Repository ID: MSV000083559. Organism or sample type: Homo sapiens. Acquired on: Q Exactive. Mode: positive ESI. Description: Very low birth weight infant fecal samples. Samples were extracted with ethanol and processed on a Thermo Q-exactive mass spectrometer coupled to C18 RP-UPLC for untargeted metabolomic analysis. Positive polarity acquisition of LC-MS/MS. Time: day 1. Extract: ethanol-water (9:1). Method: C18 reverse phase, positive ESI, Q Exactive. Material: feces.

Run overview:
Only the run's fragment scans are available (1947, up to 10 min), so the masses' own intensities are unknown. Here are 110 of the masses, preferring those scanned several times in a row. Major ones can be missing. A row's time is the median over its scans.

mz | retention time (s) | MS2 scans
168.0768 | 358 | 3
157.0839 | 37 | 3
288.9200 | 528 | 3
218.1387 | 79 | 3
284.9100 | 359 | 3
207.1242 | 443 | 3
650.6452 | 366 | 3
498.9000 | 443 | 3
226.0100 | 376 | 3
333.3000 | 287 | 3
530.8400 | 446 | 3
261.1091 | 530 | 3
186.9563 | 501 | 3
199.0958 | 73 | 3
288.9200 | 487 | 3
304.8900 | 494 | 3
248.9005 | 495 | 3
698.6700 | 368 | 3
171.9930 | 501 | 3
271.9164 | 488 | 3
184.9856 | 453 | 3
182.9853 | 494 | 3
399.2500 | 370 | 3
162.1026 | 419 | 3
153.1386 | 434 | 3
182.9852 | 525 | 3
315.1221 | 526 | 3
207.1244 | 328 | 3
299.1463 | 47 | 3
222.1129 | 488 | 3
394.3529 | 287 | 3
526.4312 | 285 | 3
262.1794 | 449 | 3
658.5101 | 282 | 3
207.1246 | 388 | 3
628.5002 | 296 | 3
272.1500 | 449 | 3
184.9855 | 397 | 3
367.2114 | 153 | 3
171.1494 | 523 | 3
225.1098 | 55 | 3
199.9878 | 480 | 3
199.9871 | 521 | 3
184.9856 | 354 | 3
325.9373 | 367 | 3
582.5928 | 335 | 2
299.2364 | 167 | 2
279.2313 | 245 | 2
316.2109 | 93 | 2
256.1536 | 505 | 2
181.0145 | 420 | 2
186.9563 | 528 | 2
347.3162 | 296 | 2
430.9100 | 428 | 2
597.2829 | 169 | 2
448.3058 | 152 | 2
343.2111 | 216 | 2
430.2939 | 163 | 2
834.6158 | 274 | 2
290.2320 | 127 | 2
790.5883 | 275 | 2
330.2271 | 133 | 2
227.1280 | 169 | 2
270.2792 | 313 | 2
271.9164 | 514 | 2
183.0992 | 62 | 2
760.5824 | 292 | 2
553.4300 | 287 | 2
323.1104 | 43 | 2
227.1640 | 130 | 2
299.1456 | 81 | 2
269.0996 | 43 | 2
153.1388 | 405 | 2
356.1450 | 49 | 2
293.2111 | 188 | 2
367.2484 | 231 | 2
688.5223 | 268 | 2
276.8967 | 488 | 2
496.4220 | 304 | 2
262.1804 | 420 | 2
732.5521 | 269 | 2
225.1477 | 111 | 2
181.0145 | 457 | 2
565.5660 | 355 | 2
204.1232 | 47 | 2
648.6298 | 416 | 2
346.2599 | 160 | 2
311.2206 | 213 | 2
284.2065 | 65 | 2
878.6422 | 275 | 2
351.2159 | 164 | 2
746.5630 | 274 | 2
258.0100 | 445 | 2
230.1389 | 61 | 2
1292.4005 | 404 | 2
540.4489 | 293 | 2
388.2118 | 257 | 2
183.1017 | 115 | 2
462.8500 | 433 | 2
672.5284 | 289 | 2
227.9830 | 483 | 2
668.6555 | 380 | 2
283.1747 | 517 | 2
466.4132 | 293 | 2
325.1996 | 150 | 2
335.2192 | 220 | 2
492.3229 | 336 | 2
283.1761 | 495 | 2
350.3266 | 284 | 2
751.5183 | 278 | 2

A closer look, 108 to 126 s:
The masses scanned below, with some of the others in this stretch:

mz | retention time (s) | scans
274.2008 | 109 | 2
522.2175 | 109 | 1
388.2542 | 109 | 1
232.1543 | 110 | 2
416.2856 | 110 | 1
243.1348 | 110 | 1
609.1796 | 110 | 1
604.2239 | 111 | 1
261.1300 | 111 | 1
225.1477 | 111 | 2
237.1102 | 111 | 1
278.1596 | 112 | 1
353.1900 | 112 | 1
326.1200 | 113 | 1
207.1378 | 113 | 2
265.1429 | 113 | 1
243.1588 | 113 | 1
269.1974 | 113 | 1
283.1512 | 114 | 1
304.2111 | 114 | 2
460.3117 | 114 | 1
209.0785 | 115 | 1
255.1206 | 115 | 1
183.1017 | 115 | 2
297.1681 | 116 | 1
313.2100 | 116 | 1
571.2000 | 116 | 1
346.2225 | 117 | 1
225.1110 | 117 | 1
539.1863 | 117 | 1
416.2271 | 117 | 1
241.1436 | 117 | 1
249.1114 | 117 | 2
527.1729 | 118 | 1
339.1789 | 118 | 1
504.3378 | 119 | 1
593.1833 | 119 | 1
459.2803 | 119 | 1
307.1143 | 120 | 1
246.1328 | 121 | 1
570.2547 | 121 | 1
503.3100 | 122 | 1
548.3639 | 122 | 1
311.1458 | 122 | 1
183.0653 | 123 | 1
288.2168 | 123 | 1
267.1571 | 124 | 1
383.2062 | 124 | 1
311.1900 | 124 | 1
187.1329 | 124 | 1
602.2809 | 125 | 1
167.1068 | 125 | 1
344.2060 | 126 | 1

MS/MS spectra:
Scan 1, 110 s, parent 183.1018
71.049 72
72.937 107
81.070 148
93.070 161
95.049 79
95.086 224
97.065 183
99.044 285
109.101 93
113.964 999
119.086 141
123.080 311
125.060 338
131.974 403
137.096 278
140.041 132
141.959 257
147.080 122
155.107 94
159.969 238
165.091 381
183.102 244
Likely formula C10H14O3 ([M+H]+, ion C10H15O3+). Estimated probability 0.78.
Peak assignments: 71.049: C4H7O+; 81.070: C6H9+; 93.070: C7H9+ (loss of C3H6O3); 95.049: C6H7O+ (loss of C4H8O2); 95.086: C7H11+ (loss of C3H4O3); 97.065: C6H9O+ (loss of C4H6O2); 99.044: C5H7O2+ (loss of C5H8O); 109.101: C8H13+ (loss of C2H2O3); 119.086: C9H11+ (loss of CH2O2 + H2O); 123.080: C8H11O+ (loss of C2H4O2); 125.060: C7H9O2+ (loss of C3H6O); 137.096: C9H13O+ (loss of CH2O2); 147.080: C10H11O+ (loss of 2 H2O); 155.107: C9H15O2+ (loss of CO); 165.091: C10H13O2+ (loss of H2O); 183.102: C10H15O3+ (precursor)

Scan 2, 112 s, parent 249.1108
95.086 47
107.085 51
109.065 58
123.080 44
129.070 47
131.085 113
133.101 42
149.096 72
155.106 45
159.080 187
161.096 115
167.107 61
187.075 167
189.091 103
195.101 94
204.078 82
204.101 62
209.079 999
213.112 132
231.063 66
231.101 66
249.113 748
Composition C14H17O4+; not identified further.

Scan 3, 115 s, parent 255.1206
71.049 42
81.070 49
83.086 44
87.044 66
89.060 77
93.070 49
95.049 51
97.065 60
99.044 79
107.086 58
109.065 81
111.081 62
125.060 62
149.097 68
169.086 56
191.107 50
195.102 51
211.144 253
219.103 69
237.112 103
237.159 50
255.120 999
Ion formula probably C11H20NaO5+. A better scan would help confirm this. Estimated probability 0.72.
Peak assignments: 71.049: C4H7O+; 81.070: C6H9+; 83.086: C6H11+; 87.044: C4H7O2+; 89.060: C4H9O2+; 93.070: C7H9+; 95.049: C6H7O+; 97.065: C6H9O+; 99.044: C5H7O2+; 107.086: C8H11+; 109.065: C7H9O+; 111.081: C7H11O+; 125.060: C7H9O2+; 149.097: C10H13O+; 169.086: C9H13O3+; 195.102: C11H15O3+; 255.120: C11H20NaO5+ (precursor)

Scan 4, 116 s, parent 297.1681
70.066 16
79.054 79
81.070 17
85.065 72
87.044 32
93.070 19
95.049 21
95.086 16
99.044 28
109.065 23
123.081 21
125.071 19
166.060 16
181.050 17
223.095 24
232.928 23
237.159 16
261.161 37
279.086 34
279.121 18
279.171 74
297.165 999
Low-mass fragments fit 123.081 C8H11O+, 109.065 C7H9O+, 99.044 C5H7O2+, 95.086 C7H11+, 95.049 C6H7O+, 93.070 C7H9+, 87.044 C4H7O2+, 85.065 C5H9O+, 81.070 C6H9+, 79.054 C6H7+, 70.066 C4H8N+. Commonly read as 70.066 (proline immonium), though other structures fit.

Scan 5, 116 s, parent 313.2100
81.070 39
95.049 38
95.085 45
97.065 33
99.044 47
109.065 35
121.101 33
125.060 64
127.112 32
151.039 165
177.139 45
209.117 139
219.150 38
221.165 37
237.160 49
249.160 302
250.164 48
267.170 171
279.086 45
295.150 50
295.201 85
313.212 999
Ion formula probably C16H29N2O4+. Estimated probability 0.72.
Peak assignments: 81.070: C6H9+; 95.049: C6H7O+; 95.085: C7H11+; 97.065: C6H9O+; 99.044: C5H7O2+; 109.065: C7H9O+; 121.101: C9H13+; 125.060: C7H9O2+; 127.112: C8H15O+; 151.039: C8H7O3+; 177.139: C11H17N2+; 209.117: C12H17O3+; 219.150: C13H19N2O+; 221.165: C13H21N2O+ (loss of C3H8O3); 237.160: C13H21N2O2+ (loss of C3H8O2); 249.160: C14H21N2O2+; 267.170: C14H23N2O3+ (loss of C2H6O); 295.201: C16H27N2O3+ (loss of H2O); 313.212: C16H29N2O4+ (precursor)

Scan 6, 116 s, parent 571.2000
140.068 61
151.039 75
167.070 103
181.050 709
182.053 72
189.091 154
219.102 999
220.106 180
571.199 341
Ion formula probably C26H35O14+. Estimated probability 0.88.
Peak assignments: 151.039: C8H7O3+; 167.070: C9H11O3+; 181.050: C9H9O4+; 189.091: C12H13O2+; 219.102: C13H15O3+; 571.199: C26H35O14+ (precursor)

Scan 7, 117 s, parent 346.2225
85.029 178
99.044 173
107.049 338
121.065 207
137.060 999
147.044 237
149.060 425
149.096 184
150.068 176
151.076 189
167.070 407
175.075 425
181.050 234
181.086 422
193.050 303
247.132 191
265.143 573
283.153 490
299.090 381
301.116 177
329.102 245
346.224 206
Likely formula C17H28O6 ([M+NH4]+, ion C17H32NO6+). Estimated probability 0.79.
Peak assignments: 85.029: C4H5O2+; 99.044: C5H7O2+; 107.049: C7H7O+; 121.065: C8H9O+; 137.060: C8H9O2+; 147.044: C9H7O2+; 149.060: C9H9O2+; 149.096: C10H13O+; 150.068: C9H10O2+•; 151.076: C9H11O2+; 167.070: C9H11O3+; 175.075: C11H11O2+; 181.050: C9H9O4+; 181.086: C10H13O3+; 247.132: C15H19O3+; 265.143: C15H21O4+; 283.153: C15H23O5+; 346.224: C17H32NO6+ (precursor)

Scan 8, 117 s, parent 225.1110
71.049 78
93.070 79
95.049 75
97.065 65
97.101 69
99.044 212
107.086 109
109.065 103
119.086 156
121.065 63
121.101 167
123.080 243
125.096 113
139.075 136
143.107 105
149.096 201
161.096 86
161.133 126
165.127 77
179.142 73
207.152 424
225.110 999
Precursor loses C5H8O4 to 93.070. Low-mass fragments fit 149.096 C10H13O+, 121.101 C9H13+, 121.065 C8H9O+, 119.086 C9H11+, 107.086 C8H11+, 99.044 C5H7O2+, 97.101 C7H13+, 97.065 C6H9O+, 95.049 C6H7O+, 93.070 C7H9+, 71.049 C4H7O+.

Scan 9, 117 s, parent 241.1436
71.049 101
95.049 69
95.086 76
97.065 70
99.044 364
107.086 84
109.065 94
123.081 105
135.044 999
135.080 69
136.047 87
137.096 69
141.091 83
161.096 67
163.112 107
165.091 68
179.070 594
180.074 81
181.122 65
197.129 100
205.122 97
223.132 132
Composition C13H21O4+; not identified further. A better scan would help confirm this. Estimated probability 0.97.
Peak assignments: 71.049: C4H7O+; 95.049: C6H7O+; 95.086: C7H11+; 97.065: C6H9O+; 99.044: C5H7O2+; 107.086: C8H11+; 109.065: C7H9O+; 123.081: C8H11O+; 135.080: C9H11O+; 137.096: C9H13O+; 141.091: C8H13O2+; 161.096: C11H13O+; 163.112: C11H15O+ (loss of C2H6O3); 165.091: C10H13O2+ (loss of C3H8O2); 179.070: C10H11O3+; 181.122: C11H17O2+ (loss of C2H4O2); 205.122: C13H17O2+ (loss of 2 H2O); 223.132: C13H19O3+ (loss of H2O)
Possible structures for C13H20O4 [M+H]+ (probability): 0.09 tridecane-2,5,8,11-tetrone, CCC(=O)CCC(=O)CCC(=O)CCC(C)=O; 0.05 tridecane-2,5,8,12-tetrone, CC(=O)CCCC(=O)CCC(=O)CCC(C)=O; 0.05 tridecane-2,5,9,12-tetrone, CC(=O)CCC(=O)CCCC(=O)CCC(C)=O; 0.81 none of these

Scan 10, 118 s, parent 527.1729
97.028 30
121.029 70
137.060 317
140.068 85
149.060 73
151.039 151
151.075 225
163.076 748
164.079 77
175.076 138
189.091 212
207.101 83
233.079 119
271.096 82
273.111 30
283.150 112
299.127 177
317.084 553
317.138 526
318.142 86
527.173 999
Likely formula C24H30O13 ([M+H]+, ion C24H31O13+). A better scan would help confirm this. Estimated probability 0.76.
Peak assignments: 97.028: C5H5O2+; 121.029: C7H5O2+; 137.060: C8H9O2+; 149.060: C9H9O2+; 151.039: C8H7O3+; 151.075: C9H11O2+; 163.076: C10H11O2+; 175.076: C11H11O2+; 189.091: C12H13O2+; 207.101: C12H15O3+; 271.096: C16H15O4+; 273.111: C16H17O4+; 299.127: C18H19O4+; 317.138: C18H21O5+; 527.173: C24H31O13+ (precursor)

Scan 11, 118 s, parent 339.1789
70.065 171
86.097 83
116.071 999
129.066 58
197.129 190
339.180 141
Low-mass fragments fit 129.066 C5H9N2O2+, 116.071 C5H10NO2+, 86.097 C5H12N+, 70.065 C4H8N+. Commonly read as 70.065 (proline immonium), though other structures fit.

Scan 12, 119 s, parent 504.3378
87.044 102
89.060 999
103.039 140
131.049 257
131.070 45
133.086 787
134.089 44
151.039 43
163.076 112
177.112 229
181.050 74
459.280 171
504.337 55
[M+NH4]+ of C22H46O11; best candidate, uncertain: CCOCCOCCOCCOCCOCCOCCOCCOCCOCCOCCO. Estimated probability 0.61. Class: Organooxygen compounds.
Peak assignments: 87.044: C4H7O2+; 89.060: C4H9O2+; 103.039: C4H7O3+; 131.049: C9H7O+; 131.070: C6H11O3+; 133.086: C6H13O3+; 151.039: C8H7O3+; 163.076: C10H11O2+; 177.112: C8H17O4+; 181.050: C9H9O4+; 459.280: C20H43O11+ (loss of C2H7N); 504.337: C22H50NO11+ (precursor)
Possible structures for C22H46O11 [M+NH4]+ (probability): 0.61 CCOCCOCCOCCOCCOCCOCCOCCOCCOCCOCCO; 0.03 OCCOCCOCCOCCOCCCCOCCOCCOCCOCCOCCO; 0.36 none of these

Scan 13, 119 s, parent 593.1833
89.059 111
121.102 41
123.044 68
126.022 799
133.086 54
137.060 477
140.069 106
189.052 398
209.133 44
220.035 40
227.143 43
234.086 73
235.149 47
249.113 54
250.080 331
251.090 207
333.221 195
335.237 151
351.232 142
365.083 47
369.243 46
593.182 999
Likely formula C26H34O14 ([M+Na]+, ion C26H34NaO14+). A better scan would help confirm this. Estimated probability 0.86.
Peak assignments: 89.059: C4H9O2+; 121.102: C9H13+; 123.044: C7H7O2+; 133.086: C6H13O3+; 137.060: C8H9O2+; 189.052: C9H10NaO3+; 209.133: C16H17+; 227.143: C16H19O+; 235.149: C18H19+; 249.113: C14H17O4+; 250.080: C11H15NaO5+•; 251.090: C11H16NaO5+; 365.083: C15H18NaO9+; 593.182: C26H34NaO14+ (precursor)
Possible structures for C26H34O14 [M+Na]+ (probability): 0.11 COc1cc(C(=O)OCC2OC(Oc3c(OC)cc(CC(O)CO)cc3OC)C(O)C(O)C2O)cc(OC)c1O (in silico); 0.89 none of these

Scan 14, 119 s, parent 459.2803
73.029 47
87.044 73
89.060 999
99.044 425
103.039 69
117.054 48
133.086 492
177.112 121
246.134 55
Likely decaethylene glycol, OCCOCCOCCOCCOCCOCCOCCOCCOCCOCCO (C20H42O11, [M+H]+). Estimated probability 0.76. Class: Organooxygen compounds.
Peak assignments: 73.029: C3H5O2+; 87.044: C4H7O2+; 89.060: C4H9O2+ from *CCOCCO; 99.044: C5H7O2+; 103.039: C4H7O3+; 117.054: C5H9O3+; 133.086: C6H13O3+ from *CCOCCOCCO; 177.112: C8H17O4+ from *CCOCCOCCOCCO
Possible structures for C20H42O11 [M+H]+ (probability): 0.76 decaethylene glycol, OCCOCCOCCOCCOCCOCCOCCOCCOCCOCCO; 0.24 none of these

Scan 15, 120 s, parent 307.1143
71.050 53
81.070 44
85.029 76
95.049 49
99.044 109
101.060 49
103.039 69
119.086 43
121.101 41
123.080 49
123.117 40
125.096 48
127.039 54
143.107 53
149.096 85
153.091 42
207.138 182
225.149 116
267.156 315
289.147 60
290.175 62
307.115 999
Likely formula C14H20O6 ([M+Na]+, ion C14H20NaO6+). This ion alone may not settle the call. Estimated probability 0.85.
Peak assignments: 71.050: C4H7O+; 81.070: C6H9+; 85.029: C4H5O2+; 95.049: C6H7O+; 99.044: C5H7O2+; 101.060: C5H9O2+; 103.039: C4H7O3+; 119.086: C9H11+; 121.101: C9H13+; 123.080: C8H11O+; 123.117: C9H15+; 125.096: C8H13O+; 127.039: C6H7O3+; 143.107: C8H15O2+; 149.096: C10H13O+; 153.091: C9H13O2+; 307.115: C14H20NaO6+ (precursor)

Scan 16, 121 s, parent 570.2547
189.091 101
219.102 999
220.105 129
Tentatively 5'-Methoxyisolariciresinol 3alpha-O-beta-glucopyranoside, COc1cc2c(cc1O)C(c1cc(OC)c(O)c(OC)c1)C(COC1OC(CO)C(O)C(O)C1O)C(CO)C2 or a related isomer (C27H36O12, [M+NH4]+). Estimated probability 0.53. Class: Lignan glycosides.
Peak assignments: 189.091: C12H13O2+; 219.102: C13H15O3+
Possible structures for C27H36O12 [M+NH4]+ (probability): 0.18 5'-Methoxyisolariciresinol 3alpha-O-beta-glucopyranoside, COc1cc2c(cc1O)C(c1cc(OC)c(O)c(OC)c1)C(COC1OC(CO)C(O)C(O)C1O)C(CO)C2; 0.13 Lyoniside, COc1cc(C2c3c(cc(OC)c(O)c3OC)CC(CO)C2COC2OCC(O)C(O)C2O)cc(OC)c1O; 0.69 none of these

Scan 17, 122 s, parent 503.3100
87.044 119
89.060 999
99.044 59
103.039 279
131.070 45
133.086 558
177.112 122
Low-mass fragments fit 103.039 C4H7O3+, 89.060 C4H9O2+, 87.044 C4H7O2+. Commonly read as 89.060 (polyethylene glycol unit), though other structures fit. Formula candidates: C21H48N2O9P+ 0.11; C28H43N2O6+ 0.11; C26H44N2NaO6+ 0.09.

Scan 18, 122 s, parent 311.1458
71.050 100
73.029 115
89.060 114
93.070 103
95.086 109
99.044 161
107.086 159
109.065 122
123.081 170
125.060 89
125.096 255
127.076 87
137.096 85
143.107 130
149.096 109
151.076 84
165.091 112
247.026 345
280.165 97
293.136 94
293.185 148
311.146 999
Likely formula C14H24O6 ([M+Na]+, ion C14H24NaO6+). A better scan would help confirm this. Estimated probability 0.86.
Peak assignments: 71.050: C4H7O+; 73.029: C3H5O2+; 89.060: C4H9O2+; 93.070: C7H9+; 95.086: C7H11+; 99.044: C5H7O2+; 107.086: C8H11+; 109.065: C7H9O+; 123.081: C8H11O+; 125.060: C7H9O2+; 125.096: C8H13O+; 127.076: C7H11O2+; 137.096: C9H13O+; 143.107: C8H15O2+; 149.096: C10H13O+; 151.076: C9H11O2+; 165.091: C10H13O2+; 293.136: C14H22NaO5+ (loss of H2O); 311.146: C14H24NaO6+ (precursor)
Possible structures for C14H24O6 [M+Na]+ (probability): 0.22 3,10-dihydroxy-4,9-dimethyldodec-6-enedioic acid, CC(CC=CCC(C)C(O)CC(=O)O)C(O)CC(=O)O; 0.78 none of these

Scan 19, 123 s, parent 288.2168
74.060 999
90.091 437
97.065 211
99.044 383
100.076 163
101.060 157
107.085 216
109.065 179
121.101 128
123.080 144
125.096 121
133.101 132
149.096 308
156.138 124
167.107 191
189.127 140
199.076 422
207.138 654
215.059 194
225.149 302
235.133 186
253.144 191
Ion formula probably C15H30NO4+. A better scan would help confirm this. Estimated probability 0.79.
Peak assignments: 97.065: C6H9O+; 99.044: C5H7O2+; 101.060: C5H9O2+; 107.085: C8H11+; 109.065: C7H9O+; 121.101: C9H13+; 123.080: C8H11O+; 125.096: C8H13O+; 133.101: C10H13+; 149.096: C10H13O+; 156.138: C9H18NO+; 189.127: C13H17O+; 207.138: C13H19O2+; 225.149: C13H21O3+

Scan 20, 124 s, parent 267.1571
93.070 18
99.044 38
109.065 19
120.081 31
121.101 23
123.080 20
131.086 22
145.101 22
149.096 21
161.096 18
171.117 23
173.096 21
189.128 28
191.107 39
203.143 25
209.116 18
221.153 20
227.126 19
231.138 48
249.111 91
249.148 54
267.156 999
Low-mass fragments fit 121.101 C9H13+, 120.081 C8H10N+. Commonly read as 120.081 (phenylalanine immonium), though other structures fit.

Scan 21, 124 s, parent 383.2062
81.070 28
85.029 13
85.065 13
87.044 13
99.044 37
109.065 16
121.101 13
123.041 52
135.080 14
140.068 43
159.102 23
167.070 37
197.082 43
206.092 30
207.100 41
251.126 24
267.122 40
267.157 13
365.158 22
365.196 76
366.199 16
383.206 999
Ion formula probably C18H32NaO7+. A better scan would help confirm this. Estimated probability 0.64.
Peak assignments: 81.070: C6H9+; 85.029: C4H5O2+; 85.065: C5H9O+; 87.044: C4H7O2+; 99.044: C5H7O2+; 109.065: C7H9O+; 121.101: C9H13+; 123.041: C5H8NaO2+; 135.080: C9H11O+; 159.102: C8H15O3+; 167.070: C9H11O3+; 197.082: C10H13O4+; 207.100: C10H16NaO3+; 251.126: C12H20NaO4+; 267.157: C13H24NaO4+; 383.206: C18H32NaO7+ (precursor)

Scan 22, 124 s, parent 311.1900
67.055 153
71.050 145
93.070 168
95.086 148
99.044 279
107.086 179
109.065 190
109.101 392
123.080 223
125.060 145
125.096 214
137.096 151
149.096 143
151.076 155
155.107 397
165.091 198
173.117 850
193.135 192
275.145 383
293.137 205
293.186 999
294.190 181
Low-mass fragments fit 149.096 C10H13O+, 137.096 C9H13O+, 125.096 C8H13O+, 109.101 C8H13+, 109.065 C7H9O+, 107.086 C8H11+, 99.044 C5H7O2+, 95.086 C7H11+, 93.070 C7H9+, 71.050 C4H7O+, 67.055 C5H7+.

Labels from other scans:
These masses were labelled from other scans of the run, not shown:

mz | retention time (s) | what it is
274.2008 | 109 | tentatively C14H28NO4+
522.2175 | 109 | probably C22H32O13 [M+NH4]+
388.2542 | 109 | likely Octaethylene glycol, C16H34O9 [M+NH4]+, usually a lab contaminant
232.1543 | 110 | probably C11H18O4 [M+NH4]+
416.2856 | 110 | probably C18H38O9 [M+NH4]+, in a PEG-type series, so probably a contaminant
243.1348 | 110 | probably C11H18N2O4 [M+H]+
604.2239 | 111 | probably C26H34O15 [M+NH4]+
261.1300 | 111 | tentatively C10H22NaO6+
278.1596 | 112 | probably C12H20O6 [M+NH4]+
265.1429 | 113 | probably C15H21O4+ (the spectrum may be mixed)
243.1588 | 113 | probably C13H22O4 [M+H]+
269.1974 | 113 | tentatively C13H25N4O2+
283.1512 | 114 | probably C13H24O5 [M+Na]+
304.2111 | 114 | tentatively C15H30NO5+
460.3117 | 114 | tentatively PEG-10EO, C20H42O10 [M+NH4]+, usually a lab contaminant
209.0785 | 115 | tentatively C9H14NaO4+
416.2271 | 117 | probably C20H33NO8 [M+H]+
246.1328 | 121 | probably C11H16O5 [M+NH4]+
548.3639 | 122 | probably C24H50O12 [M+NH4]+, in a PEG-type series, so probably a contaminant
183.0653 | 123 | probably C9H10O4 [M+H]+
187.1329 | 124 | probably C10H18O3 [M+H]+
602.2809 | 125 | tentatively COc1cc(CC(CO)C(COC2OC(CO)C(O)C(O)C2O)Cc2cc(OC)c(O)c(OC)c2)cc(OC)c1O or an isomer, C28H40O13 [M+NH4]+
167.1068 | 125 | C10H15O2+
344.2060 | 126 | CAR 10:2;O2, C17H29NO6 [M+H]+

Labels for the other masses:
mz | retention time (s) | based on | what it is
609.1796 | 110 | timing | probably [M+Na]+ of the molecule that gives 604.2239 (C26H34O15)
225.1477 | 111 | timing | probably [M+H-H2O]+ of the molecule that gives 243.1588 (C13H22O4)
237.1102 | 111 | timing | probably [M+Na]+ of the molecule that gives 232.1543 (C11H18O4)
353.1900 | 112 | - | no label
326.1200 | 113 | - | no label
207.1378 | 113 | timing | probably [M+H-2H2O]+ of the molecule that gives 243.1588 (C13H22O4)
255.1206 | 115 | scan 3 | tentatively C11H20NaO5+
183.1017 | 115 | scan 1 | probably C10H14O3 [M+H]+
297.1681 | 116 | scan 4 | no label
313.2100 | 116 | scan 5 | tentatively C16H29N2O4+
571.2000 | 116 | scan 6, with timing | probably [M+H]+ of the molecule that gives 593.1833 (C26H34O14)
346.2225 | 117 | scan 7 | probably C17H28O6 [M+NH4]+
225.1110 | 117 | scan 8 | no label
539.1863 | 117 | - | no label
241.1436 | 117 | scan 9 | probably C13H21O4+
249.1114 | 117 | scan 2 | probably C14H17O4+
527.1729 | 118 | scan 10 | probably C24H30O13 [M+H]+
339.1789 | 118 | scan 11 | no label
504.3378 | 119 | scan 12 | tentatively CCOCCOCCOCCOCCOCCOCCOCCOCCOCCOCCO, C22H46O11 [M+NH4]+, usually a lab contaminant
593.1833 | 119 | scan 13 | probably C26H34O14 [M+Na]+
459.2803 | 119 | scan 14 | likely decaethylene glycol, C20H42O11 [M+H]+, usually a lab contaminant
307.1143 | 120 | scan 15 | probably C14H20O6 [M+Na]+
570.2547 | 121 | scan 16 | tentatively 5'-Methoxyisolariciresinol 3alpha-O-beta-glucopyranoside or an isomer, C27H36O12 [M+NH4]+
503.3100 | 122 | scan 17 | no label
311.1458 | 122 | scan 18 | probably C14H24O6 [M+Na]+
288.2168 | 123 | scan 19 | tentatively C15H30NO4+
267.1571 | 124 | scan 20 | no label
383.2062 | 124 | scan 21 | tentatively C18H32NaO7+
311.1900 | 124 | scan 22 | no label

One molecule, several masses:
- At 110 s, 2 masses probably come from one molecule, C11H18O4: 232.1543 [M+NH4]+ and 237.1102 [M+Na]+.
- At 111 s, 2 masses probably come from one molecule, C26H34O15: 604.2239 [M+NH4]+ and 609.1796 [M+Na]+.
- At 113 s, 3 masses probably come from one molecule, C13H22O4: 243.1588 [M+H]+, 225.1477 [M+H-H2O]+ and 207.1378 [M+H-2H2O]+.
- At 119 s, 2 masses probably come from one molecule, C26H34O14: 593.1833 [M+Na]+ and 571.2000 [M+H]+.